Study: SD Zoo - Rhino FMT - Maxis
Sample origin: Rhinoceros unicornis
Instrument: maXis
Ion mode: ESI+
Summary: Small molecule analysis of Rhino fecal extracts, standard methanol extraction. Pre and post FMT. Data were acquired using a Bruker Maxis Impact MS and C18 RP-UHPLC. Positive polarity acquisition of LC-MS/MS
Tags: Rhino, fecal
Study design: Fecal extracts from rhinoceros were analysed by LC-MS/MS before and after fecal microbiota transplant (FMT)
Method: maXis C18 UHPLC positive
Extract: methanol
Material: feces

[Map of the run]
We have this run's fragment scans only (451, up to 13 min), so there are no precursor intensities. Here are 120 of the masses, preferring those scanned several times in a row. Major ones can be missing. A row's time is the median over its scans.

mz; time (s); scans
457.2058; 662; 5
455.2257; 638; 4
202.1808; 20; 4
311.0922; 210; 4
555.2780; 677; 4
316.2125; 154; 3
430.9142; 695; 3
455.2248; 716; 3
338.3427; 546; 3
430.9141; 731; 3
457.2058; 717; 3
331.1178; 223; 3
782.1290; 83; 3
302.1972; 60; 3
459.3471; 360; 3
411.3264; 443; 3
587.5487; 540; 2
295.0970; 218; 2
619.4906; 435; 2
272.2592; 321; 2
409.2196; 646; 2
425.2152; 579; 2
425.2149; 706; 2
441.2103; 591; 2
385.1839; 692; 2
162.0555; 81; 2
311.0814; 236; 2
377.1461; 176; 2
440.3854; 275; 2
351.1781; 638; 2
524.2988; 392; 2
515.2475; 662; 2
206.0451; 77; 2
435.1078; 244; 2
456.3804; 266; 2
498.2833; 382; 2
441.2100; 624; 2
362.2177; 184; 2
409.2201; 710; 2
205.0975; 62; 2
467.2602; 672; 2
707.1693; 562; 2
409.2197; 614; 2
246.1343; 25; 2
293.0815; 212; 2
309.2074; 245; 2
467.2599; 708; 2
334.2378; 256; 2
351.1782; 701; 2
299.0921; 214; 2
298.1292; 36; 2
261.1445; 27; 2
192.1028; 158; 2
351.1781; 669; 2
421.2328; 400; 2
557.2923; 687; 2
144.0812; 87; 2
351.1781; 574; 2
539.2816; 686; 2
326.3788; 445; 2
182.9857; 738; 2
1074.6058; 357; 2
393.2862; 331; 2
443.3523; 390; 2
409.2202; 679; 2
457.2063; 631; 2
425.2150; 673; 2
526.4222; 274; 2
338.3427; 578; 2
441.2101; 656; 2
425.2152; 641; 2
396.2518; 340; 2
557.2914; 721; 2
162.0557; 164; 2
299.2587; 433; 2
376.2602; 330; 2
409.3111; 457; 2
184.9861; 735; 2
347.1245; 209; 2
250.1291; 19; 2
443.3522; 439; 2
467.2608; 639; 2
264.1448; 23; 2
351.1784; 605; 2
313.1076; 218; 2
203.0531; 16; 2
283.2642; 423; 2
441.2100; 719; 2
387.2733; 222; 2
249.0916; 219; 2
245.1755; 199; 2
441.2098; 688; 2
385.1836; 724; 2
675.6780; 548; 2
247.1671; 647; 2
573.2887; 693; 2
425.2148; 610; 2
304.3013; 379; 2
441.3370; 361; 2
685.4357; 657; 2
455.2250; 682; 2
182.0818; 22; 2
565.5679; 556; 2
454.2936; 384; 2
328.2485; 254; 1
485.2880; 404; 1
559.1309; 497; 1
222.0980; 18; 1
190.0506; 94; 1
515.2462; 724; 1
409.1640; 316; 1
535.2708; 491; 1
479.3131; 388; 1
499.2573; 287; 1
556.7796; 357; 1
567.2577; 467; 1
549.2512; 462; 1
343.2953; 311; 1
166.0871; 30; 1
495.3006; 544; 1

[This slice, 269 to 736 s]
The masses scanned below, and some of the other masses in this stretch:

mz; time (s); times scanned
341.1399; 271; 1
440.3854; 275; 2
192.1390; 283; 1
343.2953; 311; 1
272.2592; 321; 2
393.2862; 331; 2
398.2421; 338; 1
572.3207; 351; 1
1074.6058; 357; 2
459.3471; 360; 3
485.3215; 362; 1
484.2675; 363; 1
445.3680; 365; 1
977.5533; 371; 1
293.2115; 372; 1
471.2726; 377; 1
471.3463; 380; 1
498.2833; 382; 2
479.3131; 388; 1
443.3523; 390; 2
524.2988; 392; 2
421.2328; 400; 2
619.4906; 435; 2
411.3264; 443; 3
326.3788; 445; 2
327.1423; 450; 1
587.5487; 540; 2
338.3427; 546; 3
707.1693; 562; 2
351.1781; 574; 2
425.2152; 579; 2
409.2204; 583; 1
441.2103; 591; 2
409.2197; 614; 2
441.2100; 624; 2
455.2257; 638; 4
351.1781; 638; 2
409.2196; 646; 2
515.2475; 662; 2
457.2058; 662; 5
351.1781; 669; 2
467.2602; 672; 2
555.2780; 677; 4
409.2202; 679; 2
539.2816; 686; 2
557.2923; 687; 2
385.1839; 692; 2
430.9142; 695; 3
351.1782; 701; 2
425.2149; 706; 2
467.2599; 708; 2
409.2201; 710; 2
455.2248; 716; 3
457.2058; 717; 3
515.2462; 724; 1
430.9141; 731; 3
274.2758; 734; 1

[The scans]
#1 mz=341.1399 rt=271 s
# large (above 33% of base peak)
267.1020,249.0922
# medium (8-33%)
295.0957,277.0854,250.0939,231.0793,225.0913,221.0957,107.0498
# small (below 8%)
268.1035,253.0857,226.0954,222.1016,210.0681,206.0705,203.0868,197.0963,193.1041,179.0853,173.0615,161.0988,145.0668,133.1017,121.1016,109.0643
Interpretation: C20H21O5+; most likely C20H20O5 as [M+H]+. No structure assigned. (p = 0.83).
Annotated peaks: 107.0498 C7H7O+; 121.1016 C9H13+; 133.1017 C10H13+; 173.0615 C11H9O2+ (C9H12O3 lost); 197.0963 C14H13O+ (C6H8O4 lost); 203.0868 C16H11+ (C4H10O5 lost); 225.0913 C15H13O2+ (C5H8O3 lost); 249.0922 C17H13O2+ (C3H8O3 lost); 267.1020 C17H15O3+ (C3H6O2 lost)

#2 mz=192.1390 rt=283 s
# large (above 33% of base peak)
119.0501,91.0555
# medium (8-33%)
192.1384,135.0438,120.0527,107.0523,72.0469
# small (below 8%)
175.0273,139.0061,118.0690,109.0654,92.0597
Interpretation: The ion is C12H18NO+. A better scan would help confirm this. (p = 0.98).
Annotated peaks: 91.0555 C7H7+ (C5H11NO lost); 109.0654 C7H9O+ (C5H9N lost); 119.0501 C8H7O+ (C4H11N lost); 192.1384 precursor

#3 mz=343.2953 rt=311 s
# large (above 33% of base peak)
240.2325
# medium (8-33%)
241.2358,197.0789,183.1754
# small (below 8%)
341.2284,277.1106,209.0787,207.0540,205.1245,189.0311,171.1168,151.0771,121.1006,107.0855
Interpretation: The ion is C19H39N2O3+. A better scan would help confirm this. (p = 0.98).
Annotated peaks: 107.0855 C8H11+; 151.0771 C9H11O2+; 171.1168 C13H15+; 183.1754 C12H23O+ (C7H16N2O2 lost); 240.2325 C15H30NO+ (C4H9NO2 lost)

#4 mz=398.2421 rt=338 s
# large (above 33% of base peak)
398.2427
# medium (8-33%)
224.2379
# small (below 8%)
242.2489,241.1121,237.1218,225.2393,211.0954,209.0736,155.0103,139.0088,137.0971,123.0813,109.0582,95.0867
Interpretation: [M+Na]+ of C21H33N3O3; best candidate, uncertain: CC(C)(C)C(=O)Nc1cc(NC(=O)C(C)(C)C)cc(NC(=O)C(C)(C)C)c1. This ion alone may not settle the call. (p = 0.52).
Annotated peaks: 95.0867 C7H11+; 123.0813 C8H11O+; 137.0971 C9H13O+; 209.0736 C13H9N2O+; 224.2379 C15H30N+ (C6H3N2NaO3 lost); 398.2427 precursor

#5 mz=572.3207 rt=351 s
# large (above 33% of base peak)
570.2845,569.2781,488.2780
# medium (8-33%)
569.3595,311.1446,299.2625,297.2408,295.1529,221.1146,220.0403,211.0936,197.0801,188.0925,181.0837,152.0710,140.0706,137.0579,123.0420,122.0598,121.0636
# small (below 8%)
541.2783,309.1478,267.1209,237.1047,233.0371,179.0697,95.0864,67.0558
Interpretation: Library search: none. No confident formula. By mass alone: 95.0864 C7H11+, 67.0558 C5H7+.

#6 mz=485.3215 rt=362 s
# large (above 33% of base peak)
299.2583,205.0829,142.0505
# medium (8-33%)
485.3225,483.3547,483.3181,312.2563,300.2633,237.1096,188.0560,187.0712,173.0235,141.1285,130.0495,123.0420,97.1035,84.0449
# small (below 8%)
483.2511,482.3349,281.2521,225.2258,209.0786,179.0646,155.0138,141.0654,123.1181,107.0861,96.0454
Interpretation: C25H45N2O7+; most likely C25H44N2O7 as [M+H]+. No structure assigned. A better scan would help confirm this. (p = 0.88).
Annotated peaks: 84.0449 C4H6NO+; 96.0454 C5H6NO+; 107.0861 C8H11+; 123.1181 C9H15+; 141.1285 C9H17O+; 142.0505 C6H8NO3+; 187.0712 C7H11N2O4+; 188.0560 C7H10NO5+; 205.0829 C7H13N2O5+; 209.0786 C6H13N2O6+; 299.2583 C18H35O3+ (C7H10N2O4 lost); 312.2563 C18H34NO3+ (C7H11NO4 lost)

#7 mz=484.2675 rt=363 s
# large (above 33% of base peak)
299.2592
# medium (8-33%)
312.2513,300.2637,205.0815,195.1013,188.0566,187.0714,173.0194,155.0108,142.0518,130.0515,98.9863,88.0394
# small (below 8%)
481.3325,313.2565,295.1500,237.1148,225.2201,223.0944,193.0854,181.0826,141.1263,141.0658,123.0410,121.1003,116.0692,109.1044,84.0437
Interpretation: Tentatively the lipid LPS 15:0 (C21H42NO9P, [M+H]+). A better scan would help confirm this. (p = 0.56).
Annotated peaks: 88.0394 C3H6NO2+; 130.0515 C5H8NO3+; 142.0518 C6H8NO3+; 155.0108 C3H8O5P+; 188.0566 C7H10NO5+; 299.2592 C18H35O3+ (C3H8NO6P lost)

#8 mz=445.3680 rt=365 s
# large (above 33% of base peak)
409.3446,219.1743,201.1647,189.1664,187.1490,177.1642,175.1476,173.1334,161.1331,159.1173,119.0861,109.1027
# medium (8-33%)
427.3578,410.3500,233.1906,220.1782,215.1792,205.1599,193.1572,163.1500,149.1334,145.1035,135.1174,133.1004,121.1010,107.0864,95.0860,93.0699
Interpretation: C29H49O3+; most likely C29H48O3 as [M+H]+. No structure assigned. (p = 0.72).
Annotated peaks: 93.0699 C7H9+; 95.0860 C7H11+; 107.0864 C8H11+; 109.1027 C8H13+; 119.0861 C9H11+; 121.1010 C9H13+; 135.1174 C10H15+; 149.1334 C11H17+; 159.1173 C12H15+; 161.1331 C12H17+; 163.1500 C12H19+; 173.1334 C13H17+; 177.1642 C13H21+; 187.1490 C14H19+; 189.1664 C14H21+; 201.1647 C15H21+; 205.1599 C14H21O+; 219.1743 C15H23O+; 233.1906 C16H25O+; 427.3578 C29H47O2+ (H2O lost)

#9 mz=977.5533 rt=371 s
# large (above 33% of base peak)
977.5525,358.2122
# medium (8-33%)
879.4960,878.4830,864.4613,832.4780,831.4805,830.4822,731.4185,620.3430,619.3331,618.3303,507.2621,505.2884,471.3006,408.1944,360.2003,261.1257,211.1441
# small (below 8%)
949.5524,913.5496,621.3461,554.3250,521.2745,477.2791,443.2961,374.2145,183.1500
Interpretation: [M+H]+ of C51H76N8O9S; a weak lead is Cyclolinopeptide E, CCC(C)C1NC(=O)C(Cc2ccccc2)NC(=O)C(C(C)CC)NC(=O)C2CCCN2C(=O)C(Cc2ccccc2)NC(=O)C(C(C)C)NC(=O)C(C(C)CC)NC(=O)C(CC[S+](C)[O-])NC1=O or something close to it. (p = 0.52). Likely class: Carboxylic acids and derivatives. A better scan would help confirm this.
Annotated peaks: 183.1500 C10H19N2O+; 864.4613 C46H66N5O9S+ (C5H11N3 lost); 878.4830 C47H68N5O9S+ (C4H9N3 lost); 977.5525 precursor

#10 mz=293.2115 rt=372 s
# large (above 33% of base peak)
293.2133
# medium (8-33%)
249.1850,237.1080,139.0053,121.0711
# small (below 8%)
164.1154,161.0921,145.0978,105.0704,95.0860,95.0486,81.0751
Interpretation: The ion is C18H29O3+. A better scan would help confirm this.

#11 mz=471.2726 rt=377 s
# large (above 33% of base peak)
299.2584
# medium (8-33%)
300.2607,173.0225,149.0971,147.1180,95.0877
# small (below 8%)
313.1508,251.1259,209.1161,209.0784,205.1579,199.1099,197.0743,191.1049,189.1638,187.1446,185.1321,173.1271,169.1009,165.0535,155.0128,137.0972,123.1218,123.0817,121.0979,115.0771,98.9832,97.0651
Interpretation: Probably LPG 15:0, C21H43O9P, as [M+H]+. (p = 0.89).
Annotated peaks: 97.0651 C6H9O+; 115.0771 C6H11O2+; 123.0817 C8H11O+; 137.0972 C9H13O+; 147.1180 C11H15+; 149.0971 C10H13O+; 169.1009 C6H18O3P+; 173.0225 C3H10O6P+; 189.1638 C14H21+; 199.1099 C7H20O4P+; 299.2584 C18H35O3+ (C3H9O6P lost)

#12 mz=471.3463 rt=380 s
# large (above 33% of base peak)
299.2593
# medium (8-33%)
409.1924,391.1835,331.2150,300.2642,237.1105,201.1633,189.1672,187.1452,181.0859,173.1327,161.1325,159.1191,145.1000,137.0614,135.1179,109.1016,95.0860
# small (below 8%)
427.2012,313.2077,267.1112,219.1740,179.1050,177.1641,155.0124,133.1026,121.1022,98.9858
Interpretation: Best ion formula, uncertain: C30H47O4+. (p = 0.81).
Annotated peaks: 95.0860 C7H11+; 109.1016 C8H13+; 121.1022 C9H13+; 133.1026 C10H13+; 135.1179 C10H15+; 137.0614 C8H9O2+; 161.1325 C12H17+; 173.1327 C13H17+; 177.1641 C13H21+; 181.0859 C10H13O3+; 299.2593 C18H35O3+ (C12H12O lost)

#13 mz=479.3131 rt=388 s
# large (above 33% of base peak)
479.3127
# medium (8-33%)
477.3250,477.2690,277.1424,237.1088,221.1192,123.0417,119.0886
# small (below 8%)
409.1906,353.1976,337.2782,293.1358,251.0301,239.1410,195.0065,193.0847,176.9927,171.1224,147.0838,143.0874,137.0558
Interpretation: Best ion formula, uncertain: C29H44NaO4+. This ion alone may not settle the call.

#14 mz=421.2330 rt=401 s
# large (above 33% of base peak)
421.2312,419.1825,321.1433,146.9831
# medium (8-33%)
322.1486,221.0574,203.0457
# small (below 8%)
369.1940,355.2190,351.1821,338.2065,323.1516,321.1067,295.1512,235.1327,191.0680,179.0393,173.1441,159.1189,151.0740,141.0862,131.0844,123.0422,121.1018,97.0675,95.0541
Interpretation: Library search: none. No confident formula. By mass alone: 159.1189 C12H15+, 121.1018 C9H13+.

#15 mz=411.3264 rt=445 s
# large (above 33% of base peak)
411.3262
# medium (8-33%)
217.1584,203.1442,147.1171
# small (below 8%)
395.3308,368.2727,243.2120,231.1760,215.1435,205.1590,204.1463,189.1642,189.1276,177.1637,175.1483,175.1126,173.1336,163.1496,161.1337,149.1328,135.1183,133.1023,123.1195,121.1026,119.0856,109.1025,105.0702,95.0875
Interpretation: Best ion formula, uncertain: C28H43O2+. A better scan would help confirm this. (p = 0.85).
Annotated peaks: 105.0702 C8H9+; 109.1025 C8H13+; 119.0856 C9H11+; 121.1026 C9H13+; 133.1023 C10H13+; 135.1183 C10H15+; 147.1171 C11H15+; 149.1328 C11H17+; 161.1337 C12H17+; 163.1496 C12H19+; 173.1336 C13H17+; 175.1126 C12H15O+; 175.1483 C13H19+; 177.1637 C13H21+; 189.1276 C13H17O+; 189.1642 C14H21+; 203.1442 C14H19O+; 205.1590 C14H21O+; 215.1435 C15H19O+ (C13H24O lost); 231.1760 C16H23O+ (C12H20O lost); 243.2120 C18H27+ (C10H16O2 lost); 368.2727 C25H36O2+•; 411.3262 precursor

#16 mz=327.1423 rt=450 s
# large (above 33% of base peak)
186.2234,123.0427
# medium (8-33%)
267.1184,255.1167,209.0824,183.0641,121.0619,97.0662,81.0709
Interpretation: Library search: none. No confident formula. By mass alone: 97.0662 C6H9O+, 81.0709 C6H9+.

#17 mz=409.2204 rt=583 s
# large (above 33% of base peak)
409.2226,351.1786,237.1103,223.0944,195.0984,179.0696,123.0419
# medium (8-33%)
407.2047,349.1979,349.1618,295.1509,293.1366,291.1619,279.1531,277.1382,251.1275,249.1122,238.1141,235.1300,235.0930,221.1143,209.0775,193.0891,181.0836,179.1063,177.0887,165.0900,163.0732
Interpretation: Best ion formula, uncertain: C20H34NaO7+. (p = 0.54).
Annotated peaks: 163.0732 C8H12NaO2+; 165.0900 C8H14NaO2+; 177.0887 C9H14NaO2+; 179.0696 C8H12NaO3+; 179.1063 C9H16NaO2+; 181.0836 C8H14NaO3+; 223.0944 C10H16NaO4+ (C10H18O3 lost); 249.1122 C12H18NaO4+ (C8H16O3 lost); 251.1275 C12H20NaO4+ (C8H14O3 lost); 291.1619 C17H23O4+; 293.1366 C14H22NaO5+ (C6H12O2 lost); 351.1786 C17H28NaO6+ (C3H6O lost); 409.2226 precursor

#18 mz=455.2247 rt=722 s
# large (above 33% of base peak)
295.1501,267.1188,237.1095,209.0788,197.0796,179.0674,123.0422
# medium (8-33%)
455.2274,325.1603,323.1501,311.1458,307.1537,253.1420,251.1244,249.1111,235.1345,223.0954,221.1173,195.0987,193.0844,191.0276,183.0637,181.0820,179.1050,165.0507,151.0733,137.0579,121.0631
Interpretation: C21H36NaO9+; most likely C21H36O9 as [M+Na]+. No structure assigned. (p = 0.89).
Annotated peaks: 121.0631 C6H10NaO+; 137.0579 C6H10NaO2+; 151.0733 C7H12NaO2+; 179.1050 C9H16NaO2+; 183.0637 C7H12NaO4+; 193.0844 C9H14NaO3+; 197.0796 C8H14NaO4+; 209.0788 C9H14NaO4+; 223.0954 C10H16NaO4+; 235.1345 C14H19O3+; 249.1111 C12H18NaO4+; 253.1420 C12H22NaO4+; 307.1537 C15H24NaO5+ (C6H12O4 lost); 323.1501 C15H24NaO6+ (C6H12O3 lost); 455.2274 precursor

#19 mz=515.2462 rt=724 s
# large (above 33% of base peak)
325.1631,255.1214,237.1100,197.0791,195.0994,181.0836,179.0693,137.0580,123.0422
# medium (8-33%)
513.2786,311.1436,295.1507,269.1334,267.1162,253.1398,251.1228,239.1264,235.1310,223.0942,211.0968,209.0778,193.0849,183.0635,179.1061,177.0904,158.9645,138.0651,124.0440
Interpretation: Best ion formula, uncertain: C21H35N6O9+. This spectrum alone may not be enough to confirm it. (p = 0.73).
Annotated peaks: 177.0904 C7H9N6+; 179.0693 C6H7N6O+; 179.1061 C7H11N6+; 193.0849 C7H9N6O+; 209.0778 C6H13N2O6+; 267.1162 C16H15N2O2+

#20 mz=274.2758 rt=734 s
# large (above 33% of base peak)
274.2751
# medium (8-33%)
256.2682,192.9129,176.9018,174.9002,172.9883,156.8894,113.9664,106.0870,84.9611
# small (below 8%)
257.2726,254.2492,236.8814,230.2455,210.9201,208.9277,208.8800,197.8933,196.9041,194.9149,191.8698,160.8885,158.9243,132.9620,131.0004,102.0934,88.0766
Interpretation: Best ion formula, uncertain: C16H36NO2+.

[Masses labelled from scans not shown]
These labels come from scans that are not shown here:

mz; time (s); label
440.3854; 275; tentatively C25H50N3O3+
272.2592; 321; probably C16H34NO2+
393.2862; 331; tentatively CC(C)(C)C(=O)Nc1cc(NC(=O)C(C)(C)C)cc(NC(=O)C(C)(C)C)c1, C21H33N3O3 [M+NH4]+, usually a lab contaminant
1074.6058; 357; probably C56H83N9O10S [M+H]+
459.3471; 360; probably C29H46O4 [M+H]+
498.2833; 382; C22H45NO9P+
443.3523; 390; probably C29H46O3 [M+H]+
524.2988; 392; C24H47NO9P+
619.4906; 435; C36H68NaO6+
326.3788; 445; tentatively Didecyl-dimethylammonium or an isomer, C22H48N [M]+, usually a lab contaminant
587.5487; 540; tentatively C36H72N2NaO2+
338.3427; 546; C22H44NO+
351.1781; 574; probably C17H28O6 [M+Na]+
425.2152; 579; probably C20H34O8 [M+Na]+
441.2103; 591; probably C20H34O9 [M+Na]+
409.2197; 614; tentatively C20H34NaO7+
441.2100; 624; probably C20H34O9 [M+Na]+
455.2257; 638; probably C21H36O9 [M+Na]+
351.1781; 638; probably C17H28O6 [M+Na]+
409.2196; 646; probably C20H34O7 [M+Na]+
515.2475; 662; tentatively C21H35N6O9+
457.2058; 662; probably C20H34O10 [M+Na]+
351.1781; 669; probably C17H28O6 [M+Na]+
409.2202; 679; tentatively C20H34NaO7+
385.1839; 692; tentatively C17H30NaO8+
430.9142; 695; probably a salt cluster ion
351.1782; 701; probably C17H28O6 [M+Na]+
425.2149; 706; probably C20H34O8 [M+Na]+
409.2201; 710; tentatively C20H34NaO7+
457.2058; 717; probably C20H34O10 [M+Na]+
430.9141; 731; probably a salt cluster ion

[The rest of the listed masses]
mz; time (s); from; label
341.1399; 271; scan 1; probably C20H20O5 [M+H]+
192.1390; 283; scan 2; probably C12H18NO+
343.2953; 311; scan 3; probably C19H39N2O3+
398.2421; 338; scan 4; tentatively CC(C)(C)C(=O)Nc1cc(NC(=O)C(C)(C)C)cc(NC(=O)C(C)(C)C)c1, C21H33N3O3 [M+Na]+, usually a lab contaminant
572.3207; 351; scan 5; unlabelled
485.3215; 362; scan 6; probably C25H44N2O7 [M+H]+
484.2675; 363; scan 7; tentatively LPS 15:0, C21H42NO9P [M+H]+
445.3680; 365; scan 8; probably C29H48O3 [M+H]+
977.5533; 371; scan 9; tentatively Cyclolinopeptide E or an isomer, C51H76N8O9S [M+H]+
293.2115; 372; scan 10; probably C18H29O3+
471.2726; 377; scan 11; likely LPG 15:0, C21H43O9P [M+H]+
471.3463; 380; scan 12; tentatively C30H47O4+
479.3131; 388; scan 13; tentatively C29H44NaO4+
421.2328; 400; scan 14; unlabelled
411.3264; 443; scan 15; tentatively C28H43O2+
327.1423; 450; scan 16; unlabelled
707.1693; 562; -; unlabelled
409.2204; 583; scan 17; tentatively C20H34NaO7+
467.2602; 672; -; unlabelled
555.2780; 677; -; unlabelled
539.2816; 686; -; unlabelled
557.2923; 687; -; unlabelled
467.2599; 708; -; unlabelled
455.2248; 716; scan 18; probably C21H36O9 [M+Na]+
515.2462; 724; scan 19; tentatively C21H35N6O9+
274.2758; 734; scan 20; tentatively C16H36NO2+